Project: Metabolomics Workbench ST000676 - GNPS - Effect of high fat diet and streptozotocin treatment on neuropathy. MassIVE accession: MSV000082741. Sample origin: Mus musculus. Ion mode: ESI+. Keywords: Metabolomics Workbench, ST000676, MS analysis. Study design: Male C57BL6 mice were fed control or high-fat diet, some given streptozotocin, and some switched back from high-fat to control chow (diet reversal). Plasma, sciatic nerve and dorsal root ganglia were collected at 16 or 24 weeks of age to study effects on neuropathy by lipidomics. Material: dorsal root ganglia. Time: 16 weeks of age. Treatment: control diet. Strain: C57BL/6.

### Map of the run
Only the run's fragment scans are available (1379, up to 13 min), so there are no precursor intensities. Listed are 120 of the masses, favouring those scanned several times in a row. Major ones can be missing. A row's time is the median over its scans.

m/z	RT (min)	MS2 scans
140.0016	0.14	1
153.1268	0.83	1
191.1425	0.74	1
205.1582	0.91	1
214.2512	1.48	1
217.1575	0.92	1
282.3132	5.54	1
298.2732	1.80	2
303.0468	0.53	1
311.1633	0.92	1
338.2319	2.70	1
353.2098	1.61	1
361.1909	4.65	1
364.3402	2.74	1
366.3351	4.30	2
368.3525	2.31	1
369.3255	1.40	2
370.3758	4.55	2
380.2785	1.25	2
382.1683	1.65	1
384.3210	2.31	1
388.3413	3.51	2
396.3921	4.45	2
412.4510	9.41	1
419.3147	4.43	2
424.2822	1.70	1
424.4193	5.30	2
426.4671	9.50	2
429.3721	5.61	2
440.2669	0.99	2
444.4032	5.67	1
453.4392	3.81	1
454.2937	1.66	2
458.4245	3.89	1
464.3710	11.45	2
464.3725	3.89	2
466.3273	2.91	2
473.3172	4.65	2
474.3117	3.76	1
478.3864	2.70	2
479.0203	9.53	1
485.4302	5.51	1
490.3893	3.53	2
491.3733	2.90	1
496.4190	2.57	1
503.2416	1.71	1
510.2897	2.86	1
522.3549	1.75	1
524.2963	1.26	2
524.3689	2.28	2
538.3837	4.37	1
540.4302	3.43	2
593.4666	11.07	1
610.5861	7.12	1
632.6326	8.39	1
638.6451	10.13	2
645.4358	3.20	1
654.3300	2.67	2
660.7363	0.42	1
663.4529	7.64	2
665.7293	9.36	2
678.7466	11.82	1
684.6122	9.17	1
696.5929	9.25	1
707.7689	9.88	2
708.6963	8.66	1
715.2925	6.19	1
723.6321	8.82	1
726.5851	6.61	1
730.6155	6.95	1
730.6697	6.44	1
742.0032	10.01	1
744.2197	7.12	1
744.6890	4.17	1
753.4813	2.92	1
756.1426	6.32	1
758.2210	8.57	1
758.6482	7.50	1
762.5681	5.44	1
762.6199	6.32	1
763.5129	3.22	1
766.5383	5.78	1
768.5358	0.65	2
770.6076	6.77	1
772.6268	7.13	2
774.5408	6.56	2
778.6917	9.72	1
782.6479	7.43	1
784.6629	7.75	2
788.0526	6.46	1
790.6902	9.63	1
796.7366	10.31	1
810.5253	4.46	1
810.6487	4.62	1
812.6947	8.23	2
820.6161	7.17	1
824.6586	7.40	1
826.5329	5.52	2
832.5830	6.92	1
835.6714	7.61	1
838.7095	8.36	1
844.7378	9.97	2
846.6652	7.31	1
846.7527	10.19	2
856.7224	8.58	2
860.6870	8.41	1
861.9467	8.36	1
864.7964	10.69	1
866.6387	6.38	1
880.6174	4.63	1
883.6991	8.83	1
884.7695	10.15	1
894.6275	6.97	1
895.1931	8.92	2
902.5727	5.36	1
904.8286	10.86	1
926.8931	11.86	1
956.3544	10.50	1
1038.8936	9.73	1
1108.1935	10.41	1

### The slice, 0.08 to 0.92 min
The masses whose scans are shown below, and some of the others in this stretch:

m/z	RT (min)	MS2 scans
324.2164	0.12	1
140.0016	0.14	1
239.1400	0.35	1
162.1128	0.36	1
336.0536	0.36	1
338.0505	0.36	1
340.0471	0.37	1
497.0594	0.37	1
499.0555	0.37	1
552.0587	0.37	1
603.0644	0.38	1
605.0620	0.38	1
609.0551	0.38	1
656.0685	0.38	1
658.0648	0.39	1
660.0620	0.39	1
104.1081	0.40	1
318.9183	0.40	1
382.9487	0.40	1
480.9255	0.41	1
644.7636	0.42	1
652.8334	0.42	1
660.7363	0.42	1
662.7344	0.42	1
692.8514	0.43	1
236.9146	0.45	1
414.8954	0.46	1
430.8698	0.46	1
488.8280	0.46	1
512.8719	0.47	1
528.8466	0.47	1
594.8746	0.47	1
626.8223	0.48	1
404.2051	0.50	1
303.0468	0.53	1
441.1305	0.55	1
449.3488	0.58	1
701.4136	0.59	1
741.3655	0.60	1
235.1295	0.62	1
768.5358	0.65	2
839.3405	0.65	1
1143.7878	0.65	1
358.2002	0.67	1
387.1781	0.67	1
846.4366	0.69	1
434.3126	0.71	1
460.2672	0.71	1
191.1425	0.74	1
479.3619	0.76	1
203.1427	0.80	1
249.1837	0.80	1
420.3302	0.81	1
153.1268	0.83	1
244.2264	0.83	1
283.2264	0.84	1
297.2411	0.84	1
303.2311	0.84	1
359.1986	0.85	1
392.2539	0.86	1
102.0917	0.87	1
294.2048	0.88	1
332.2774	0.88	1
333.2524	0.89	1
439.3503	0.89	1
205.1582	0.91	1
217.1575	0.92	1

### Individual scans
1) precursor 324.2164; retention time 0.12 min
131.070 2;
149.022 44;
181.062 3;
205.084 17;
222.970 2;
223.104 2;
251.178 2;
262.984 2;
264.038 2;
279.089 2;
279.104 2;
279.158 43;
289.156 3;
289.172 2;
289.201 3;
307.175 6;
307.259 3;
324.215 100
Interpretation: Ion formula C18H30NO4+; adduct and structure open. This scan alone may not settle the call.
Peak assignments: 324.215 C18H30NO4+ (precursor); 279.158 C16H23O4+; 149.022 C8H5O3+; 131.070 C6H11O3+

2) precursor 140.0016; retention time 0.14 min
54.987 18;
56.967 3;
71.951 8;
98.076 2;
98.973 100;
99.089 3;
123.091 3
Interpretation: Likely inorganic or metal-containing ion.

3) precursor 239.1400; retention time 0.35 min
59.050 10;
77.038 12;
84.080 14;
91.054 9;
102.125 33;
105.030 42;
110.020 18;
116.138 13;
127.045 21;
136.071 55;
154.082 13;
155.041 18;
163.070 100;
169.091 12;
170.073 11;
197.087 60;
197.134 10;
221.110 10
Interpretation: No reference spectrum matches. No confident formula. By mass alone: 91.054 C7H7+, 84.080 C5H10N+, 77.038 C6H5+, 59.050 C3H7O+.

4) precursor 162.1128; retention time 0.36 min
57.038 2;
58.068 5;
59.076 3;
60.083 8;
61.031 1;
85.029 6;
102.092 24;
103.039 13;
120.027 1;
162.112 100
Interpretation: Ion formula C7H16NO3+; adduct and structure open.
Peak assignments: 162.112 C7H16NO3+ (precursor); 103.039 C4H7O3+; 102.092 C5H12NO+; 85.029 C4H5O2+

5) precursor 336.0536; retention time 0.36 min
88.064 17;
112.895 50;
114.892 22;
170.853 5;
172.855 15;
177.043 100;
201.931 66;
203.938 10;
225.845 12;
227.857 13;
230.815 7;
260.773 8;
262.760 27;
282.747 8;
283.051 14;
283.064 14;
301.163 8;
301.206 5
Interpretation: Likely inorganic or metal-containing ion.

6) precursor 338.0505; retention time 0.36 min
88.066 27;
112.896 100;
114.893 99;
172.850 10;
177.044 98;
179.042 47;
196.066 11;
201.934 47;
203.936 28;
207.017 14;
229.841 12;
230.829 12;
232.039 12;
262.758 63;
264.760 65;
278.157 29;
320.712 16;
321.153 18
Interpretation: Likely inorganic or metal-containing ion.

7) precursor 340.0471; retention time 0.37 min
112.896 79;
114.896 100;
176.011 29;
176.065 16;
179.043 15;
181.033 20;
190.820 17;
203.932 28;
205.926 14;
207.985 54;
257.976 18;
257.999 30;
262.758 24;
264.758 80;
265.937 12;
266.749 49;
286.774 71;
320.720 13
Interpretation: Likely inorganic or metal-containing ion.

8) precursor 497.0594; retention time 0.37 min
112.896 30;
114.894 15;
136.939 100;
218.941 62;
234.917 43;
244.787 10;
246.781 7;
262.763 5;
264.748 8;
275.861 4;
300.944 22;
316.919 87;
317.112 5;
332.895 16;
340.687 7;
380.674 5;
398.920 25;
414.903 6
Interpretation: Likely inorganic or metal-containing ion.

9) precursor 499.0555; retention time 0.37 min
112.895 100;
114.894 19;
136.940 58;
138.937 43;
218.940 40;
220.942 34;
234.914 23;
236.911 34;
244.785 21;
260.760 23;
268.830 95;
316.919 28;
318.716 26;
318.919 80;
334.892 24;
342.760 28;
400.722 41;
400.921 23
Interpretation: Likely inorganic or metal-containing ion.

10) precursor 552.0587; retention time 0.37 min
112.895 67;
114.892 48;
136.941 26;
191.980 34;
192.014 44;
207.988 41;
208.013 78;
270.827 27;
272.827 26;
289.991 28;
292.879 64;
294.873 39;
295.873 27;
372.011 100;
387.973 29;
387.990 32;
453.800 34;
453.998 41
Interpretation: Likely inorganic or metal-containing ion.

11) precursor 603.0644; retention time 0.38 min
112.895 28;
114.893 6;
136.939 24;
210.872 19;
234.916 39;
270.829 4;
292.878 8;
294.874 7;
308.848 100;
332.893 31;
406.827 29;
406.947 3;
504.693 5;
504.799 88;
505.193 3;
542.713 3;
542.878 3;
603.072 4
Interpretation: Likely inorganic or metal-containing ion.

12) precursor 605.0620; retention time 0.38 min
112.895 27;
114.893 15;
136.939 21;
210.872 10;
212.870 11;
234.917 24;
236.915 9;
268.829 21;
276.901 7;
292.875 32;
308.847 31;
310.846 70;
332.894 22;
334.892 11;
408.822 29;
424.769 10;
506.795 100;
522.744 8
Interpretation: Likely inorganic or metal-containing ion.

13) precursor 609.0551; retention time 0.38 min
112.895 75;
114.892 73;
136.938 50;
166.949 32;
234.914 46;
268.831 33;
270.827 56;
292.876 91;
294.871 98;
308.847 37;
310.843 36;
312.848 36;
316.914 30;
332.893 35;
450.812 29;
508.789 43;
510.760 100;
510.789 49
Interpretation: Likely inorganic or metal-containing ion. This scan alone may not settle the call.

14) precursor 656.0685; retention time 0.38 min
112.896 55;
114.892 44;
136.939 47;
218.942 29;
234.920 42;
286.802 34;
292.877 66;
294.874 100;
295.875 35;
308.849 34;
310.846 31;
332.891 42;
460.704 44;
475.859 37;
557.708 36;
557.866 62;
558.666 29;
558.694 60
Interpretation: Likely inorganic or metal-containing ion.

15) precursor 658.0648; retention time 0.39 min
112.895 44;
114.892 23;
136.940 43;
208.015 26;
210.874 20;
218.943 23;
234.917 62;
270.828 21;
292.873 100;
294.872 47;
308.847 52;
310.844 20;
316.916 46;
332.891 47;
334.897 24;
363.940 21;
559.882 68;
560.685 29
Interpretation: Likely inorganic or metal-containing ion.

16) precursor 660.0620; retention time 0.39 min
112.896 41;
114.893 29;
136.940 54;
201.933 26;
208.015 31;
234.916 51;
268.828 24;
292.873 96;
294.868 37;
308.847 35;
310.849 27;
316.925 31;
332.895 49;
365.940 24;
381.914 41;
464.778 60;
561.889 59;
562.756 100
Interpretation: Likely inorganic or metal-containing ion.

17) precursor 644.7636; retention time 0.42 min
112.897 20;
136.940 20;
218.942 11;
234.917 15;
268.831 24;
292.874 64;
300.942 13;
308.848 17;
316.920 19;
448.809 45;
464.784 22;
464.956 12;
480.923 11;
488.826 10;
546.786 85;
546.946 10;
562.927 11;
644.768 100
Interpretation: Likely inorganic or metal-containing ion.

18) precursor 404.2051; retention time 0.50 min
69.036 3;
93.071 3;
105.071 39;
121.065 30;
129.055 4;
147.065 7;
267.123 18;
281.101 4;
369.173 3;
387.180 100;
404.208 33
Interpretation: Likely formula C22H26O6 ([M+NH4]+, ion C22H30NO6+).
Peak assignments: 404.208 C22H30NO6+ (precursor); 387.180 C22H27O6+; 281.101 C14H17O6+; 267.123 C14H19O5+; 147.065 C6H11O4+; 129.055 C6H9O3+; 121.065 C8H9O+
Possible structures for C22H26O6 [M+NH4]+ (probability): Cc1ccc(C2OC3COC(c4ccc(C)cc4)OC3C(C(O)CO)O2)cc1 (0.47); Cc1cccc(C2OC3COC(c4cccc(C)c4)OC3C(C(O)CO)O2)c1 (0.06); Cc1ccccc1C1OC2COC(c3ccccc3C)OC2C(C(O)CO)O1 (0.05); Cc1ccc(C2OCC(C3OC(c4ccc(C)cc4)OC3C(O)CO)O2)cc1 (0.04); not listed (0.38)

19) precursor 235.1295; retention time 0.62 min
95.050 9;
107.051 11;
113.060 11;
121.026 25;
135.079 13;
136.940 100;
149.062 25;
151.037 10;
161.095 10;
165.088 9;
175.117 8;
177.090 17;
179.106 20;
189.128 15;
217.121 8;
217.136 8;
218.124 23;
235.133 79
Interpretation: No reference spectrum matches. No confident formula. By mass alone: 113.060 C6H9O2+, 95.050 C6H7O+.

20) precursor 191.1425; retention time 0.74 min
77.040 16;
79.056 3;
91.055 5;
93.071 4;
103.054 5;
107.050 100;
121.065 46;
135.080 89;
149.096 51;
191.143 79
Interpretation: Ion formula C13H19O+; adduct and structure open.
Peak assignments: 191.143 C13H19O+ (precursor); 149.096 C10H13O+; 135.080 C9H11O+; 121.065 C8H9O+; 107.050 C7H7O+; 103.054 C8H7+; 91.055 C7H7+

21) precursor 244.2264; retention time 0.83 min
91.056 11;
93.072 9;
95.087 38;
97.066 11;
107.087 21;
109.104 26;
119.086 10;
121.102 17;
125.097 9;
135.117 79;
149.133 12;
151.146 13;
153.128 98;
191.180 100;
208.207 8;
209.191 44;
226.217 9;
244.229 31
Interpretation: Ion formula probably C14H30NO2+. This ion alone may not settle the call.

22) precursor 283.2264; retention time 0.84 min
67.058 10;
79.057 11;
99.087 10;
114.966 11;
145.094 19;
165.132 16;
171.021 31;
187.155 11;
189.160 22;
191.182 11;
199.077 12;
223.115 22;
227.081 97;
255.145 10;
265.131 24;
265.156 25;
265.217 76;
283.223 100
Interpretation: Ion formula probably C17H31O3+.

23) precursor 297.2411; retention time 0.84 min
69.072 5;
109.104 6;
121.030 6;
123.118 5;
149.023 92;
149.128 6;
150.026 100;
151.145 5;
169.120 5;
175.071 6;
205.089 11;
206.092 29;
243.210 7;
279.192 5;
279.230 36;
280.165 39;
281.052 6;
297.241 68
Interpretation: Ion formula probably C18H33O3+. This ion alone may not settle the call.

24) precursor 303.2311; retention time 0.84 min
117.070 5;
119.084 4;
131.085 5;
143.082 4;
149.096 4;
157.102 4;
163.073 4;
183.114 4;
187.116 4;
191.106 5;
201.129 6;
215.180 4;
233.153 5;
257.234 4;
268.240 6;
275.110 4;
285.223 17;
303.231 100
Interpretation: Ion formula C20H31O2+; adduct and structure open.

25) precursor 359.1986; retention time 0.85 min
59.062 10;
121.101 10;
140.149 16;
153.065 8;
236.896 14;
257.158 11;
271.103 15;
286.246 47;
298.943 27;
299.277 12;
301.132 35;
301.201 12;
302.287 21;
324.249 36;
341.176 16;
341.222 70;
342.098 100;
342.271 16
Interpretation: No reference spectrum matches. No confident formula. By mass alone: 121.101 C9H13+.

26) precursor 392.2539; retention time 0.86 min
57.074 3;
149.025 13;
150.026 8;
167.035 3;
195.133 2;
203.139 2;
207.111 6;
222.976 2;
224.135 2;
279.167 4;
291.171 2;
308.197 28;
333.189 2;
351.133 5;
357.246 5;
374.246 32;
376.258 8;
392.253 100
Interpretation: Ion formula probably C21H34N3O4+. This scan alone may not settle the call.

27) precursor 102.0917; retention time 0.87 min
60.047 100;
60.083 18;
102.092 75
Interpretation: Ion formula probably C5H12NO+.

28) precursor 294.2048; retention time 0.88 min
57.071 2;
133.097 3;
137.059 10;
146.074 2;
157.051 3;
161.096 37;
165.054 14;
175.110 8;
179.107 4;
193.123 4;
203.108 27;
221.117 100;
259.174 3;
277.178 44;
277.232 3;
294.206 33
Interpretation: Ion formula C17H28NO3+; adduct and structure open.
Peak assignments: 294.206 C17H28NO3+ (precursor); 277.178 C17H25O3+; 221.117 C13H17O3+; 193.123 C12H17O2+; 179.107 C11H15O2+; 165.054 C9H9O3+; 161.096 C11H13O+; 137.059 C8H9O2+

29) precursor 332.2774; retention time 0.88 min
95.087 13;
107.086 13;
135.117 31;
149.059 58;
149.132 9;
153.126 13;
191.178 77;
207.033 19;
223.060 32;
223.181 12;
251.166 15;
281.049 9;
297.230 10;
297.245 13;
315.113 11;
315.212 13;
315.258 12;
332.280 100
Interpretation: Ion formula probably C18H38NO4+. This scan alone may not settle the call.

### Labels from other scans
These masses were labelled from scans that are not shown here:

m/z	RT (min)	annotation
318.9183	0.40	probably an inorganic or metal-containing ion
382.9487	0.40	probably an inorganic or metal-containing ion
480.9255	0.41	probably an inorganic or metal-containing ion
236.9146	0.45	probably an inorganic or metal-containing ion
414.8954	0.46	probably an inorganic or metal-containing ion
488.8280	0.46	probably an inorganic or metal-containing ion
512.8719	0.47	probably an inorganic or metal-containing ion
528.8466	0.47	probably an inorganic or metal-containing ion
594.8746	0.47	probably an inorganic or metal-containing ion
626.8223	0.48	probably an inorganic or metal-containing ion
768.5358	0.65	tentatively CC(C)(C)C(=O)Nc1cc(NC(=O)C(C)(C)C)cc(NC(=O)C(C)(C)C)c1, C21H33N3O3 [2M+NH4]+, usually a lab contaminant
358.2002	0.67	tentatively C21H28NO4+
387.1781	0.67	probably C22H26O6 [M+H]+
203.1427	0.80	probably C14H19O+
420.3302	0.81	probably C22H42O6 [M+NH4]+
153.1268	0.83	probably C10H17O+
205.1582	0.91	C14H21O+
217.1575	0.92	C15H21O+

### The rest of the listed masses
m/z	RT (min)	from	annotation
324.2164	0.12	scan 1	probably C18H30NO4+
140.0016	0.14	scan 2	probably an inorganic or metal-containing ion
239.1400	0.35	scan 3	unknown
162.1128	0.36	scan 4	C7H16NO3+
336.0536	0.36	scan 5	probably an inorganic or metal-containing ion
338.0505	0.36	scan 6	probably an inorganic or metal-containing ion
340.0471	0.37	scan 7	probably an inorganic or metal-containing ion
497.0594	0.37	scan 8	probably an inorganic or metal-containing ion
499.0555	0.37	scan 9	probably an inorganic or metal-containing ion
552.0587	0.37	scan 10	probably an inorganic or metal-containing ion
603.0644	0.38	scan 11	probably an inorganic or metal-containing ion
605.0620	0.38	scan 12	probably an inorganic or metal-containing ion
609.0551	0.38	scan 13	probably an inorganic or metal-containing ion
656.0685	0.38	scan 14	probably an inorganic or metal-containing ion
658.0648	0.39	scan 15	probably an inorganic or metal-containing ion
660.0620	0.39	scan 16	probably an inorganic or metal-containing ion
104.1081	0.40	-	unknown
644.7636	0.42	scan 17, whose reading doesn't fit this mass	unknown
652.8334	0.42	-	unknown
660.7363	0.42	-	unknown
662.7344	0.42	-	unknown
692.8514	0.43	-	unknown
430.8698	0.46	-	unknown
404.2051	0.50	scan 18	probably C22H26O6 [M+NH4]+
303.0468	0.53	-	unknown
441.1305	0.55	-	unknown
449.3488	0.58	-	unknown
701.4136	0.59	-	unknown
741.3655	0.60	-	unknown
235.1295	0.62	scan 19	unknown
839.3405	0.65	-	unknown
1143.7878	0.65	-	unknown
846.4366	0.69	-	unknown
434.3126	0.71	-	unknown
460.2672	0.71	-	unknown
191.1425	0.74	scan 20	C13H19O+
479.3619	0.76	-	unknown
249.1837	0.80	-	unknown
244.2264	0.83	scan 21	tentatively C14H30NO2+
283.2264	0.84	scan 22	tentatively C17H31O3+
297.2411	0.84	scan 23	tentatively C18H33O3+
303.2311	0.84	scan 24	probably C20H31O2+
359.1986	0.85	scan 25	unknown
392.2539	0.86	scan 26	tentatively C21H34N3O4+
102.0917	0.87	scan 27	tentatively C5H12NO+
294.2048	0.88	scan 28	C17H28NO3+
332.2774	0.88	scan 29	tentatively C18H38NO4+
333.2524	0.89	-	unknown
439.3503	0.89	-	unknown